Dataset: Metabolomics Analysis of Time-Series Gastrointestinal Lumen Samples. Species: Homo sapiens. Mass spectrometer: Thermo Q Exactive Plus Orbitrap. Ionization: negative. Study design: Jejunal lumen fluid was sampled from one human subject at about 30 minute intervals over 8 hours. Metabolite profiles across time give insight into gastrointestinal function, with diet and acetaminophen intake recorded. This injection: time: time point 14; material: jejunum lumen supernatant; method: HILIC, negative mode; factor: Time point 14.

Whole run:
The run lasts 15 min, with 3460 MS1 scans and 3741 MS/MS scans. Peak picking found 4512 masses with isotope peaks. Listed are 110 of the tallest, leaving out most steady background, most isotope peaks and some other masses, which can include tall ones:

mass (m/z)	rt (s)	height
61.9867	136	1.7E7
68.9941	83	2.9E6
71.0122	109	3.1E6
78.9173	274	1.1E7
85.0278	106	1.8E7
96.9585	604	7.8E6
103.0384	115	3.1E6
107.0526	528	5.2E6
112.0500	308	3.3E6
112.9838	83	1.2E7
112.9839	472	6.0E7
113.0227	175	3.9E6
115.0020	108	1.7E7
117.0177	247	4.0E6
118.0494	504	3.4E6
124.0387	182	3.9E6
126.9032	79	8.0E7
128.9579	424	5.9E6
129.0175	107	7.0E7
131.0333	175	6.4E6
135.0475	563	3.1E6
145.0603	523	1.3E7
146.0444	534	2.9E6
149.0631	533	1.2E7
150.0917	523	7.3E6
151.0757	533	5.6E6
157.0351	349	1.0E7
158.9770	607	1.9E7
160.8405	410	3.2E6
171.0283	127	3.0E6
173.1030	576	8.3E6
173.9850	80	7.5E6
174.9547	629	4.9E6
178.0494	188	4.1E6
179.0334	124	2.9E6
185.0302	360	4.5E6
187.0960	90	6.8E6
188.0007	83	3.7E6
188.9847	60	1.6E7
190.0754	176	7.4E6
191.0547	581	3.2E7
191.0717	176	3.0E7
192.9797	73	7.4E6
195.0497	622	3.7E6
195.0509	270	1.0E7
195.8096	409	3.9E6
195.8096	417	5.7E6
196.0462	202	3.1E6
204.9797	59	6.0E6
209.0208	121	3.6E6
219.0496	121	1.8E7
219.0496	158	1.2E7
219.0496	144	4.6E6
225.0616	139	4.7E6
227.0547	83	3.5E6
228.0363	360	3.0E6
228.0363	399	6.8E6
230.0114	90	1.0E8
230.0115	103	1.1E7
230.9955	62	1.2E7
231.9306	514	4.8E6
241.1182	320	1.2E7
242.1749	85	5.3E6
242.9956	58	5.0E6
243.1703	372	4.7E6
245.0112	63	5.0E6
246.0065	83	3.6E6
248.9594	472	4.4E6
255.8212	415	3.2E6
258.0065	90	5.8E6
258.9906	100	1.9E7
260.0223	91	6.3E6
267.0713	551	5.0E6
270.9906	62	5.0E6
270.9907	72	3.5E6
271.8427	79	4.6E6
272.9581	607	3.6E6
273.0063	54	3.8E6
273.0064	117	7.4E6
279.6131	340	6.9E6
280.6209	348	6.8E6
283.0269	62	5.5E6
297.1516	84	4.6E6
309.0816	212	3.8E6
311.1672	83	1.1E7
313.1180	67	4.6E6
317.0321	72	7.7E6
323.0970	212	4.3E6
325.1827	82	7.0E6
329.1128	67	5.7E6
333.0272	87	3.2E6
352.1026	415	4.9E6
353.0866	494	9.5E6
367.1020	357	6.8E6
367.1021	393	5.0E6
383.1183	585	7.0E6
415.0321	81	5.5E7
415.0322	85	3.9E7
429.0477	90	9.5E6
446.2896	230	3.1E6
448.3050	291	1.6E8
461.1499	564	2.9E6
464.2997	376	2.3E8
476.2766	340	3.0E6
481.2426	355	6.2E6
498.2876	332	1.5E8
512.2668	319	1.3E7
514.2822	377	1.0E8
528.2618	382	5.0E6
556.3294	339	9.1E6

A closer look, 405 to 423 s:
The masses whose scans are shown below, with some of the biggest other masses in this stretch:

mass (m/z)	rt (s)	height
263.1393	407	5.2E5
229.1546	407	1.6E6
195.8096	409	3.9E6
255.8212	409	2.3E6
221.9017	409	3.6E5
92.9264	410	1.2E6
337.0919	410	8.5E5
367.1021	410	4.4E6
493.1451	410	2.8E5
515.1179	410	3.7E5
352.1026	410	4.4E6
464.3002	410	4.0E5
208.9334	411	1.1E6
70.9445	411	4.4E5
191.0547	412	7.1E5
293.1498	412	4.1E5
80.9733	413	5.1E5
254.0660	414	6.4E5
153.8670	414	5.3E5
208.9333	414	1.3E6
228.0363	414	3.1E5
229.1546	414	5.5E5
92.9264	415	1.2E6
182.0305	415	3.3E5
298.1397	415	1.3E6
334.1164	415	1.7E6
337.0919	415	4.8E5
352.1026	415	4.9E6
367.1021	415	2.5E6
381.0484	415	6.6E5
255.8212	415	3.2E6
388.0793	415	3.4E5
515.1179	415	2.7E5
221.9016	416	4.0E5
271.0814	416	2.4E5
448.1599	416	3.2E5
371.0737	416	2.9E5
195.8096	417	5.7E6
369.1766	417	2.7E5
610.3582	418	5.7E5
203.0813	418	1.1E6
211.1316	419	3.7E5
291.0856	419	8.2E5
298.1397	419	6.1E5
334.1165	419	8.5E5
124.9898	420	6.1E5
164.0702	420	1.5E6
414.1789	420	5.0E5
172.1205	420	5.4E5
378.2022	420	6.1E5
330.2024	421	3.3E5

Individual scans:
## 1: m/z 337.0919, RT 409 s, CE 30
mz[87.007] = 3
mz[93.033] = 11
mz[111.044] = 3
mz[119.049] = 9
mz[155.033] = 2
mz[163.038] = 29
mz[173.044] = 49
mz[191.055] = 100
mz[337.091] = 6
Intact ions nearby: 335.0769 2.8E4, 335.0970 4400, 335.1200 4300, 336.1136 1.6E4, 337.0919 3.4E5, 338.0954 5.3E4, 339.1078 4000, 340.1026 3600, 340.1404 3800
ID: Level 3: C16H18O8 | [M-H]- | 1,3,4-trihydroxy-5-[(E)-3-(4-hydroxyphenyl)prop-2-enoyl]oxycyclohexane-1-carboxylic acid or isomer | O=C(C=Cc1ccc(O)cc1)OC1CC(O)(C(=O)O)CC(O)C1O. (Organic oxygen compounds > Organooxygen compounds).
Annotated peaks: 93.033 C6H5O-; 111.044 C6H7O2-; 163.038 C9H7O3-; 173.044 C7H9O5-; 191.055 C7H11O6-; 337.091 C16H17O8- precursor

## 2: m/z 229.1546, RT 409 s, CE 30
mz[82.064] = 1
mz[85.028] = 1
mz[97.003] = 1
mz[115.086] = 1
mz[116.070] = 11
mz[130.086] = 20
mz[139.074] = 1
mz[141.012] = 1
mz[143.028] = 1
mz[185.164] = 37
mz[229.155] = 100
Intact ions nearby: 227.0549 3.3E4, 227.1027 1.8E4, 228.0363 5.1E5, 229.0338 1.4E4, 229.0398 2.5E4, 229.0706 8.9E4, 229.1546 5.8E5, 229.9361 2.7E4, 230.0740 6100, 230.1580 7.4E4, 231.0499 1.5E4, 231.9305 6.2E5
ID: Ion C11H21N2O3-, likely [M-H]- of C11H22N2O3; structure open. Class: Carboxylic acids and derivatives.
Annotated peaks: 116.070 C5H10NO2-; 130.086 C6H12NO2- loss of C5H9NO; 185.164 C10H21N2O- loss of CO2; 229.155 C11H21N2O3- precursor
Ranked candidates for C11H22N2O3 [M-H]-: Valylleucine, CC(C)CC(NC(=O)C(N)C(C)C)C(=O)O 24%; ValylIsoleucine, CCC(C)C(NC(=O)C(N)C(C)C)C(=O)O 15%; Leucylvaline, CC(C)CC(N)C(=O)NC(C(=O)O)C(C)C 3%; something else 58%

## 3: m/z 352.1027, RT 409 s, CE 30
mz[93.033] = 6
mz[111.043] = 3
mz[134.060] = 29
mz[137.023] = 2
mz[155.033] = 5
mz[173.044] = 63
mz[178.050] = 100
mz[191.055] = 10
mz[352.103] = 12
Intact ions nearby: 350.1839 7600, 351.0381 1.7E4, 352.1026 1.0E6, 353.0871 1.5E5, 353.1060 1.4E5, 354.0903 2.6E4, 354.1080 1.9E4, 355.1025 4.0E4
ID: The ion is C16H18NO8-. Class: Organooxygen compounds.
Annotated peaks: 93.033 C6H5O-; 134.060 C8H8NO-; 155.033 C7H7O4-; 173.044 C7H9O5-; 178.050 C9H8NO3-; 191.055 C7H11O6-; 352.103 C16H18NO8- precursor

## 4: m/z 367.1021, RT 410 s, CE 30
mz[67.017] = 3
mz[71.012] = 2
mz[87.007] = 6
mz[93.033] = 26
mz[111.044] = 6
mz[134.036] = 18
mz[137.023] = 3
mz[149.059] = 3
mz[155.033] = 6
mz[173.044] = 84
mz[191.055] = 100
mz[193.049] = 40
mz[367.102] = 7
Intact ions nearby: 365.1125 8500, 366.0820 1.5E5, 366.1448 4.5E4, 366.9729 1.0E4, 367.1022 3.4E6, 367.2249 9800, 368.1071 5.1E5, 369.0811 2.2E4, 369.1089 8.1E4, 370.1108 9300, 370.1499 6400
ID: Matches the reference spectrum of 3-O-Feruloylquinic acid. Formula C17H20O9, ion [M-H]-, structure COc1cc(C=CC(=O)OC2CC(O)(C(=O)O)CC(O)C2O)ccc1O. Belongs to Organic oxygen compounds / Organooxygen compounds.
Annotated peaks: 67.017 C4H3O-; 71.012 C3H3O2-; 87.007 C3H3O3-; 93.033 C6H5O-; 111.044 C6H7O2-; 134.036 C8H6O2-•; 137.023 C7H5O3-; 149.059 C9H9O2- (piece *C=Cc1ccc(O)c(OC)c1); 155.033 C7H7O4-; 173.044 C7H9O5- (piece *C1CC(O)(C(=O)O)CC(O)C1O); 191.055 C7H11O6- quinate; 193.049 C10H9O4- (piece *OC(=O)C=Cc1ccc(O)c(OC)c1); 367.102 C17H19O9- precursor

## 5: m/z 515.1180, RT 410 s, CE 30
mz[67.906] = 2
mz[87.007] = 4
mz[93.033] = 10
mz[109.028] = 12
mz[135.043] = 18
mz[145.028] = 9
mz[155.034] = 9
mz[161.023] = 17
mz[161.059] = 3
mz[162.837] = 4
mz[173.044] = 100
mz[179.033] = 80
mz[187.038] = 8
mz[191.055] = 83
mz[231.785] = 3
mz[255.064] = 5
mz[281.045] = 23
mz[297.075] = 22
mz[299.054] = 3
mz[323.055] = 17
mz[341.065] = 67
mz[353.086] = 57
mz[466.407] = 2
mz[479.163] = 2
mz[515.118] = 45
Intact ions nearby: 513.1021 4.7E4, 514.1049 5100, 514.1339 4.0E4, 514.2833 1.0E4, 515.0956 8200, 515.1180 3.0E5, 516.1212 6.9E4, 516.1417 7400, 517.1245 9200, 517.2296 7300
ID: Level 3: C25H24O12 | [M-H]- | 3,4-di-O-caffeoylquinic acid or isomer | O=C(C=Cc1ccc(O)c(O)c1)OC1CC(O)(C(=O)O)CC(O)C1OC(=O)C=Cc1ccc(O)c(O)c1 The spectrum does not separate it from Isochlorogenic acid A (O=C(C=Cc1ccc(O)c(O)c1)OC1CC(O)(C(=O)O)CC(OC(=O)C=Cc2ccc(O)c(O)c2)C1O). Belongs to Organic oxygen compounds / Organooxygen compounds.
Annotated peaks: 135.043 C8H7O2-; 155.034 C7H7O4-; 161.023 C9H5O3-; 173.044 C7H9O5-; 179.033 C9H7O4-; 191.055 C7H11O6-; 255.064 C15H11O4-; 353.086 C16H17O9-; 515.118 C25H23O12- precursor

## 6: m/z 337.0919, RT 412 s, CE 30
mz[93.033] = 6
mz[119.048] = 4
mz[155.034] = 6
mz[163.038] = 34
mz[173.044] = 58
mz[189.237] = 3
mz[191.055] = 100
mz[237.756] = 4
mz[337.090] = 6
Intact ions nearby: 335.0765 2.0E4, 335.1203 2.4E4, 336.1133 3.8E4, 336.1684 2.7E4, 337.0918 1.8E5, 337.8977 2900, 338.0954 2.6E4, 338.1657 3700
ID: The ion is C16H17O8-. Class: Organooxygen compounds.
Annotated peaks: 93.033 C6H5O-; 119.048 C8H7O-; 155.034 C7H7O4-; 163.038 C9H7O3-; 173.044 C7H9O5-; 191.055 C7H11O6-; 337.090 C16H17O8- precursor

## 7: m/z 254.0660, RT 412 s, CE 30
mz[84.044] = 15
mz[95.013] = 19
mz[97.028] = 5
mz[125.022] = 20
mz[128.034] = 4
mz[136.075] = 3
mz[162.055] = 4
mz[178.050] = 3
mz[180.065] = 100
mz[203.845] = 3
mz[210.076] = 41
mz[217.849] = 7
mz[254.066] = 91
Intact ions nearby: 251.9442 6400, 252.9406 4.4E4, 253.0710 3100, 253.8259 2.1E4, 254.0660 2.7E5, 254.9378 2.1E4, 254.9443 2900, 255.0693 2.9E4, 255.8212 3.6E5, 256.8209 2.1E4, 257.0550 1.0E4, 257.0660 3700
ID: Ion C11H12NO6-, likely [M-H]- of C11H13NO6; structure open. Class: Carboxylic acids and derivatives.
Annotated peaks: 84.044 C4H6NO-; 95.013 C5H3O2-; 97.028 C5H5O2-; 128.034 C5H6NO3-; 180.065 C9H10NO3- loss of C2H2O3; 210.076 C10H12NO4- loss of CO2; 254.066 C11H12NO6- precursor

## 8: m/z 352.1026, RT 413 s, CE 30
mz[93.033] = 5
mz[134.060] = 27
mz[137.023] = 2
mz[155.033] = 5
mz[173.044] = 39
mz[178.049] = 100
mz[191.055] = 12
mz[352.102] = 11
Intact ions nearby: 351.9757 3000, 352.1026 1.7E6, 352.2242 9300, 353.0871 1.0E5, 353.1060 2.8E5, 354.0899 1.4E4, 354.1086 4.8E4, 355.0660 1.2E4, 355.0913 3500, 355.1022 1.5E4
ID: The ion is C16H18NO8-. Class: Organooxygen compounds.
Annotated peaks: 93.033 C6H5O-; 134.060 C8H8NO-; 155.033 C7H7O4-; 173.044 C7H9O5-; 178.049 C9H8NO3-; 191.055 C7H11O6-; 352.102 C16H18NO8- precursor

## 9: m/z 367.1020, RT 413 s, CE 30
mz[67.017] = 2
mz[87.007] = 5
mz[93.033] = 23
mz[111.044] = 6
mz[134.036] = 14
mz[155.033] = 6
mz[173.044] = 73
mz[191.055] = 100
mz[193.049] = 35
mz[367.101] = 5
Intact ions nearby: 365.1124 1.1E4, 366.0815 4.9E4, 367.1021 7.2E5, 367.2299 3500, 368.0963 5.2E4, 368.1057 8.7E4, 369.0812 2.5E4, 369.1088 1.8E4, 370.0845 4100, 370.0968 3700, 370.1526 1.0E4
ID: [M-H]- of 3-O-Feruloylquinic acid (C17H20O9); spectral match. COc1cc(C=CC(=O)OC2CC(O)(C(=O)O)CC(O)C2O)ccc1O. Class: Organic oxygen compounds / Organooxygen compounds.
Annotated peaks: 67.017 C4H3O-; 87.007 C3H3O3-; 93.033 C6H5O-; 111.044 C6H7O2-; 134.036 C8H6O2-•; 155.033 C7H7O4-; 173.044 C7H9O5- (piece *C1CC(O)(C(=O)O)CC(O)C1O); 191.055 C7H11O6- quinate; 193.049 C10H9O4- (piece *OC(=O)C=Cc1ccc(O)c(OC)c1); 367.101 C17H19O9- precursor

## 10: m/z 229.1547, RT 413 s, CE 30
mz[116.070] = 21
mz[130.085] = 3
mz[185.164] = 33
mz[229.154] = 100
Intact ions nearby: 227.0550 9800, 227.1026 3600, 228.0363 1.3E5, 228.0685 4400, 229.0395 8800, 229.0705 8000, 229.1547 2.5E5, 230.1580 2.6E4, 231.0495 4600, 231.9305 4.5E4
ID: Ion C11H21N2O3-, likely [M-H]- of C11H22N2O3; structure open. Class: Carboxylic acids and derivatives.
Annotated peaks: 116.070 C5H10NO2-; 130.085 C6H12NO2- loss of C5H9NO; 185.164 C10H21N2O- loss of CO2; 229.154 C11H21N2O3- precursor
Ranked candidates for C11H22N2O3 [M-H]-: Valylleucine, CC(C)CC(NC(=O)C(N)C(C)C)C(=O)O 24%; ValylIsoleucine, CCC(C)C(NC(=O)C(N)C(C)C)C(=O)O 15%; Leucylvaline, CC(C)CC(N)C(=O)NC(C(=O)O)C(C)C 3%; something else 58%

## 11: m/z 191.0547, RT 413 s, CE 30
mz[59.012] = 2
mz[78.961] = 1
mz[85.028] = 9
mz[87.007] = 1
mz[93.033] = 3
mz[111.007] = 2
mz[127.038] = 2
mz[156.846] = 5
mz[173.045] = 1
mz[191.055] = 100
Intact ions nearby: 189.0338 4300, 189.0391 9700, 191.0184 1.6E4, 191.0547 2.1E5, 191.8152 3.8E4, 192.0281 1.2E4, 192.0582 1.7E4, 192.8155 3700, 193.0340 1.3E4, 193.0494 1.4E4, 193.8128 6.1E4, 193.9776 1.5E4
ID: The ion is C7H11O6-. Class: Organooxygen compounds. May be an in-source fragment.
Annotated peaks: 85.028 C4H5O2-; 87.007 C3H3O3-; 93.033 C6H5O-; 111.007 C5H3O3-; 127.038 C6H7O3- loss of CH2O2 + H2O; 173.045 C7H9O5- loss of H2O; 191.055 C7H11O6- precursor

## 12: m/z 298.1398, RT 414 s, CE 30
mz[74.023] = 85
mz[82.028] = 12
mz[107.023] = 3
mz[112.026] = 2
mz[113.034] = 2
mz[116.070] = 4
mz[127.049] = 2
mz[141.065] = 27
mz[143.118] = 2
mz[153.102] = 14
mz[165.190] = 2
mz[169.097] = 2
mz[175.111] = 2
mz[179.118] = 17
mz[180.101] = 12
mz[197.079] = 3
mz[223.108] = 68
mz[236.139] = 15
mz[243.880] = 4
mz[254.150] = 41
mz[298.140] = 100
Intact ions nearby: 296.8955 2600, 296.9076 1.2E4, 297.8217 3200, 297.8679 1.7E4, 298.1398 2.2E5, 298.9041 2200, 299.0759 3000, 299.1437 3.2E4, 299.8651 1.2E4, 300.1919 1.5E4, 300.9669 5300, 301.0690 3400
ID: The ion is C13H20N3O5-.
Annotated peaks: 74.023 C2H4NO2-; 82.028 C4H4NO-; 116.070 C5H10NO2-; 141.065 C6H9N2O2-; 153.102 C8H13N2O-; 179.118 C10H15N2O-; 180.101 C10H14NO2-; 223.108 C11H15N2O3- loss of C2H5NO2; 236.139 C12H18N3O2- loss of CH2O3; 254.150 C12H20N3O3- loss of CO2; 298.140 C13H20N3O5- precursor

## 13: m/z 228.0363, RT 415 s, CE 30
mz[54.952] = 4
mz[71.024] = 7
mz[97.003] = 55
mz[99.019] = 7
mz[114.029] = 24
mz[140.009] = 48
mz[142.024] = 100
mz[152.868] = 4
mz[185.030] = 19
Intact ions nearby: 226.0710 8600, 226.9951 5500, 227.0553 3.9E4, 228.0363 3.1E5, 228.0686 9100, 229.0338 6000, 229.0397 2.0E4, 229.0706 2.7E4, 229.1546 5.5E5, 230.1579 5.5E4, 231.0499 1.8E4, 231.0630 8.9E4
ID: Best ion formula, uncertain: C6H6N5O5-.
Annotated peaks: 71.024 C2H3N2O-; 97.003 C3HN2O2-; 99.019 C3H3N2O2-; 114.029 C3H4N3O2-; 140.009 C4H2N3O3- loss of C2H4N2O2; 142.024 C4H4N3O3- loss of C2H2N2O2; 185.030 C5H5N4O4- loss of HNCO

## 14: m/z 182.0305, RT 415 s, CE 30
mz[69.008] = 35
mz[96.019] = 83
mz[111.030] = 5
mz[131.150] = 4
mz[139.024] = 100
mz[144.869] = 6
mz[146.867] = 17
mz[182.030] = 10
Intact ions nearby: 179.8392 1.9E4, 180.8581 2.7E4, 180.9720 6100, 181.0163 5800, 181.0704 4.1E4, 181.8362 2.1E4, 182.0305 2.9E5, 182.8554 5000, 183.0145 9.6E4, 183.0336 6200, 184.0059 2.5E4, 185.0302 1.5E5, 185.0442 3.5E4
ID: Ion C5H4N5O3-, likely [M-H]- of C5H5N5O3; structure open.
Annotated peaks: 69.008 C2HN2O-; 96.019 C3H2N3O- loss of C2H2N2O2; 139.024 C4H3N4O2- loss of HNCO; 182.030 C5H4N5O3- precursor
Ranked candidates for C5H5N5O3 [M-H]-: Spiroiminodihydantoin, NC1=NC2(NC(=O)NC2=O)C(=O)N1 21%; 5-amino-3,7-dihydropurine-2,6,8-trione, NC12NC(=O)N=C1NC(=O)NC2=O 9%; 2-amino-4-hydroxy-1,9-dihydropurine-6,8-dione, NC1=NC2(O)NC(=O)N=C2C(=O)N1 6%; something else 64%

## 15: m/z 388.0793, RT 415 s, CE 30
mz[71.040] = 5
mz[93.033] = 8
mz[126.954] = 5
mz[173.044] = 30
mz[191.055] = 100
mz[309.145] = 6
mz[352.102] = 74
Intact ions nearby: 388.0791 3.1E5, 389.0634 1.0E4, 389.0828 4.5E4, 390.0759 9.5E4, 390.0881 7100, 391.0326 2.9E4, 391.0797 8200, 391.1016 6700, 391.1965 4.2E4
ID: Ion C16H19ClNO8-, likely [M+Cl]- of C16H19NO8; structure open. Class: Organooxygen compounds. Another ion of the same compound would help confirm this.
Annotated peaks: 173.044 C7H9O5-; 191.055 C7H11O6-; 352.102 C16H18NO8- loss of HCl

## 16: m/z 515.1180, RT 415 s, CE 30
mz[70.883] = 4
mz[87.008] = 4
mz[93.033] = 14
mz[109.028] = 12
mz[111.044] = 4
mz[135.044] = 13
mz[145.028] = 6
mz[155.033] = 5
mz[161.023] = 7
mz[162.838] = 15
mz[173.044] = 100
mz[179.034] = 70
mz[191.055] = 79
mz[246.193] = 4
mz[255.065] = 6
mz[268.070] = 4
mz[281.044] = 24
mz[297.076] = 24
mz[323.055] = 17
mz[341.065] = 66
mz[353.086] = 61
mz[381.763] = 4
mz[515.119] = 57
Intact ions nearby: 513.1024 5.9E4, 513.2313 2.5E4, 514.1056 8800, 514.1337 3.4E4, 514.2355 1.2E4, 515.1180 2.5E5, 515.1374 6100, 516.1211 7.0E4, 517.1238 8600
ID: Formula C25H24O12, ion [M-H]-. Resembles 3,4-di-O-caffeoylquinic acid (O=C(C=Cc1ccc(O)c(O)c1)OC1CC(O)(C(=O)O)CC(O)C1OC(=O)C=Cc1ccc(O)c(O)c1) but not peak for peak; possibly an isomer. Ambiguous: Cynarin (O=C(C=Cc1ccc(O)c(O)c1)OC1CC(OC(=O)C=Cc2ccc(O)c(O)c2)(C(=O)O)CC(O)C1O) fits too. (Organooxygen compounds).
Annotated peaks: 135.044 C8H7O2-; 155.033 C7H7O4-; 161.023 C9H5O3-; 173.044 C7H9O5-; 179.034 C9H7O4-; 191.055 C7H11O6-; 353.086 C16H17O9-; 515.119 C25H23O12- precursor

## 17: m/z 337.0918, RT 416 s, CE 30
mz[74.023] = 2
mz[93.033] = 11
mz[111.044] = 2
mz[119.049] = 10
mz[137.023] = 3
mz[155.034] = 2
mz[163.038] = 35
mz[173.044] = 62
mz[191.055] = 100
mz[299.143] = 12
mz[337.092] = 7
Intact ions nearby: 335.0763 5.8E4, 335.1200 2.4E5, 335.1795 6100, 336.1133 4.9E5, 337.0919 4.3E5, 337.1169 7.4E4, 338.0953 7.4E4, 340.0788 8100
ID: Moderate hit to 1,3,4-trihydroxy-5-[(E)-3-(4-hydroxyphenyl)prop-2-enoyl]oxycyclohexane-1-carboxylic acid, O=C(C=Cc1ccc(O)cc1)OC1CC(O)(C(=O)O)CC(O)C1O; C16H18O8 as [M-H]-. The formula is firmer than the structure. Class: Organic oxygen compounds > Organooxygen compounds.
Annotated peaks: 93.033 C6H5O-; 111.044 C6H7O2-; 137.023 C7H5O3-; 163.038 C9H7O3-; 173.044 C7H9O5-; 191.055 C7H11O6-; 337.092 C16H17O8- precursor

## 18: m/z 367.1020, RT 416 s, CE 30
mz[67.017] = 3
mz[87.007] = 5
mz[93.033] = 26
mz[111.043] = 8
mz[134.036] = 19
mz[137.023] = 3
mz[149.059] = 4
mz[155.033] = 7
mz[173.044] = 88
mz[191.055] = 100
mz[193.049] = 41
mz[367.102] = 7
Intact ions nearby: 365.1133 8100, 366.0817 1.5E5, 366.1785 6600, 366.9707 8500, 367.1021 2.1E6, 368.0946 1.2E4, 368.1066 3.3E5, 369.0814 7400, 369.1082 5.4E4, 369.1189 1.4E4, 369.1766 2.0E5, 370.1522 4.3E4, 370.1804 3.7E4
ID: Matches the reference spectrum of 3-O-Feruloylquinic acid. Formula C17H20O9, ion [M-H]-, structure COc1cc(C=CC(=O)OC2CC(O)(C(=O)O)CC(O)C2O)ccc1O. Belongs to Organic oxygen compounds > Organooxygen compounds.
Annotated peaks: 67.017 C4H3O-; 87.007 C3H3O3-; 93.033 C6H5O-; 111.043 C6H7O2-; 134.036 C8H6O2-•; 137.023 C7H5O3-; 149.059 C9H9O2- (piece *C=Cc1ccc(O)c(OC)c1); 155.033 C7H7O4-; 173.044 C7H9O5- (piece *C1CC(O)(C(=O)O)CC(O)C1O); 191.055 C7H11O6- quinate; 193.049 C10H9O4- (piece *OC(=O)C=Cc1ccc(O)c(OC)c1); 367.102 C17H19O9- precursor

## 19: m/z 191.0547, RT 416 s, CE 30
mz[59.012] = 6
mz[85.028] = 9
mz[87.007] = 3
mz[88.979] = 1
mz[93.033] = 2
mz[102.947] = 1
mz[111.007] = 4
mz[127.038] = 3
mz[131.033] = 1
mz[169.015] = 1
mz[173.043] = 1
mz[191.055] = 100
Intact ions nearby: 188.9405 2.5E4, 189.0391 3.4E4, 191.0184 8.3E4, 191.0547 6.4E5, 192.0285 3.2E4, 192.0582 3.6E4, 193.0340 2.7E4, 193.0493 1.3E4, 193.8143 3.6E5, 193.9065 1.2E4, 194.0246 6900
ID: [M-H]- of C7H12O6. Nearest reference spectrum Quinic acid, O=C(O)C1(O)CC(O)C(O)C(O)C1; the fit is partial, so an isomer is as likely. Belongs to Organic oxygen compounds > Organooxygen compounds.
Annotated peaks: 59.012 C2H3O2-; 85.028 C4H5O2-; 87.007 C3H3O3-; 93.033 C6H5O-; 127.038 C6H7O3- loss of CH2O2 + H2O; 173.043 C7H9O5- loss of H2O; 191.055 C7H11O6- precursor

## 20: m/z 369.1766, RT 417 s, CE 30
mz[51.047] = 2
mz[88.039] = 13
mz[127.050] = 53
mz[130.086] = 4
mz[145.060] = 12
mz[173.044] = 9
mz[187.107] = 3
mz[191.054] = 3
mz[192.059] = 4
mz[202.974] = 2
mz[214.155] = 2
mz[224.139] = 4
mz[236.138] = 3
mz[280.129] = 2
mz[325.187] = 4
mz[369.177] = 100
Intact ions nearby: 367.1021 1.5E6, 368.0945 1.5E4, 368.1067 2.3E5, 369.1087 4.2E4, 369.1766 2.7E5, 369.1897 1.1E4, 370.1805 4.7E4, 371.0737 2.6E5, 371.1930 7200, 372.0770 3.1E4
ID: Ion C16H25N4O6-, likely [M-H]- of C16H26N4O6; structure open.
Annotated peaks: 88.039 C3H6NO2-; 127.050 C5H7N2O2-; 130.086 C6H12NO2-; 145.060 C5H9N2O3-; 173.044 C7H9O5-; 187.107 C8H15N2O3-; 214.155 C10H20N3O2-; 236.138 C12H18N3O2-; 325.187 C15H25N4O4- loss of CO2; 369.177 C16H25N4O6- precursor
Ranked candidates for C16H26N4O6 [M-H]-: CCC(C)C(NC(=O)C1CCC(=O)N1)C(=O)NCC(=O)NC(C)C(=O)O (in silico) 7%; CC(C)CC(NC(=O)C1CCC(=O)N1)C(=O)NCC(=O)NC(C)C(=O)O (in silico) 6%; something else 87%

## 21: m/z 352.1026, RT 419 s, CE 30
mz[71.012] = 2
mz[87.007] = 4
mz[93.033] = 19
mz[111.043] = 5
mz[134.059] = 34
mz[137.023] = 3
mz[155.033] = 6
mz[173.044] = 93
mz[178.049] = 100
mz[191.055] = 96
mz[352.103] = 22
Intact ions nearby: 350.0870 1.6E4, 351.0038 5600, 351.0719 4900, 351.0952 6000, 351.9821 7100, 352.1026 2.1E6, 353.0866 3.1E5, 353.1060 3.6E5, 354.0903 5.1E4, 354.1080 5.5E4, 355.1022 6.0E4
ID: Comes out with scan 15, and together they fit one molecule, C16H19NO8, as [M+Cl]- there and [M-H]- here. So this ion is probably C16H18NO8-.
Annotated peaks: 93.033 C6H5O-; 111.043 C6H7O2-; 134.059 C8H8NO-; 155.033 C7H7O4-; 173.044 C7H9O5-; 178.049 C9H8NO3-; 191.055 C7H11O6-; 352.103 C16H18NO8- precursor

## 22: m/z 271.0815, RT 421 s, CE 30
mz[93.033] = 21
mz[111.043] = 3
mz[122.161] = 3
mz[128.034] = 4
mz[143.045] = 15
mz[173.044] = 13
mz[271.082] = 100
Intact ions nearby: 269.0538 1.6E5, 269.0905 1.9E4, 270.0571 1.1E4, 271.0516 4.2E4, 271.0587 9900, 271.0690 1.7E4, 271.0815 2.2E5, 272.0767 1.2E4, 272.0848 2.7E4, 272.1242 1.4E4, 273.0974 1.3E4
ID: The ion is C12H15O7-. A better scan would help confirm this.
Annotated peaks: 93.033 C6H5O-; 111.043 C6H7O2-; 173.044 C7H9O5- loss of C5H6O2; 271.082 C12H15O7- precursor

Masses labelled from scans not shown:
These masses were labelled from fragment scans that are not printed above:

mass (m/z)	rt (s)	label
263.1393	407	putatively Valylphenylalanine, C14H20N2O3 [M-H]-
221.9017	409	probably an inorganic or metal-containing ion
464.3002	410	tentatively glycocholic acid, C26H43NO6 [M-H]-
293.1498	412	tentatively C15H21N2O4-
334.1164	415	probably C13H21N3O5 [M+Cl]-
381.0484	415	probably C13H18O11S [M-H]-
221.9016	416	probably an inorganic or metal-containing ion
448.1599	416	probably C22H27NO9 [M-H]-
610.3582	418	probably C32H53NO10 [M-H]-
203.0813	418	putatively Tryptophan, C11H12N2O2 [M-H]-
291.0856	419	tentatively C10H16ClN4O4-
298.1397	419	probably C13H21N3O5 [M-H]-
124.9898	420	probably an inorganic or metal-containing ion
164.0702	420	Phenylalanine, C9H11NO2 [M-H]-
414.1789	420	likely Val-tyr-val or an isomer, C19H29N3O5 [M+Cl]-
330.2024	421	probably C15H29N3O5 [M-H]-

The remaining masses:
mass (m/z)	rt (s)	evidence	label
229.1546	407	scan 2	probably C11H22N2O3 [M-H]-
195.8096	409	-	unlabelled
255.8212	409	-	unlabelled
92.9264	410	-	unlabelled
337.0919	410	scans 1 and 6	tentatively 1,3,4-trihydroxy-5-[(E)-3-(4-hydroxyphenyl)prop-2-enoyl]oxycyclohexane-1-carboxylic acid or an isomer, C16H18O8 [M-H]-
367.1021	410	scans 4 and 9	putatively 3-O-Feruloylquinic acid, C17H20O9 [M-H]-
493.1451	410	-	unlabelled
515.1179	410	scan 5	tentatively 3,4-di-O-caffeoylquinic acid or an isomer, C25H24O12 [M-H]-
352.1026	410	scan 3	C16H18NO8-
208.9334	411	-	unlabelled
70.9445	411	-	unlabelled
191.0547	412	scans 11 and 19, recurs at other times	tentatively Quinic acid or an isomer, C7H12O6 [M-H]- (perhaps background, or a peak's tail)
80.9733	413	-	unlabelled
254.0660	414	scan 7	probably C11H13NO6 [M-H]-
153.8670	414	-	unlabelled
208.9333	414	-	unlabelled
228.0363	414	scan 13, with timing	probably [M+HCOO]- of the molecule that gives 182.0305 (C5H5N5O3)
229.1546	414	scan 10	probably C11H22N2O3 [M-H]-
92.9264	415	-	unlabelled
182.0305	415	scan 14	probably C5H5N5O3 [M-H]-
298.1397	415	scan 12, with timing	probably [M-H]- of the molecule that gives 334.1164 (C13H21N3O5)
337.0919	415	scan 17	tentatively 1,3,4-trihydroxy-5-[(E)-3-(4-hydroxyphenyl)prop-2-enoyl]oxycyclohexane-1-carboxylic acid or an isomer, C16H18O8 [M-H]-
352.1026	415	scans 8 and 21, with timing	probably [M-H]- of the molecule that gives 388.0793 (C16H19NO8)
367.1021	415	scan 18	putatively 3-O-Feruloylquinic acid, C17H20O9 [M-H]-
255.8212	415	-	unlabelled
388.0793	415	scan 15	probably C16H19NO8 [M+Cl]-
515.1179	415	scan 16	tentatively 3,4-di-O-caffeoylquinic acid or an isomer, C25H24O12 [M-H]-
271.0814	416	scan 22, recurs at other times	probably C12H15O7- (perhaps background, or a peak's tail)
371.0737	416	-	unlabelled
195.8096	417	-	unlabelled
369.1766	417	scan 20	probably C16H26N4O6 [M-H]-
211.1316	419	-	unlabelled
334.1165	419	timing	probably [M+Cl]- of the molecule that gives 298.1397 (C13H21N3O5)
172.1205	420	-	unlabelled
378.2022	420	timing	probably [M-H]- of the molecule that gives 414.1789 (likely Val-tyr-val or an isomer)

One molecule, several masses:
- At 415 s, 2 masses probably come from one molecule, C5H5N5O3: 182.0305 [M-H]- and 228.0363 [M+HCOO]-.
- At 415 s, 2 masses probably come from one molecule, C13H21N3O5: 334.1164 [M+Cl]- and 298.1397 [M-H]-.
- At 415 s, 2 masses probably come from one molecule, C16H19NO8: 388.0793 [M+Cl]- and 352.1026 [M-H]-.
- At 419 s, 2 masses probably come from one molecule, C13H21N3O5: 298.1397 [M-H]- and 334.1165 [M+Cl]-.
- At 420 s, 2 masses probably come from one molecule, likely Val-tyr-val or an isomer (C19H29N3O5): 414.1789 [M+Cl]- and 378.2022 [M-H]-.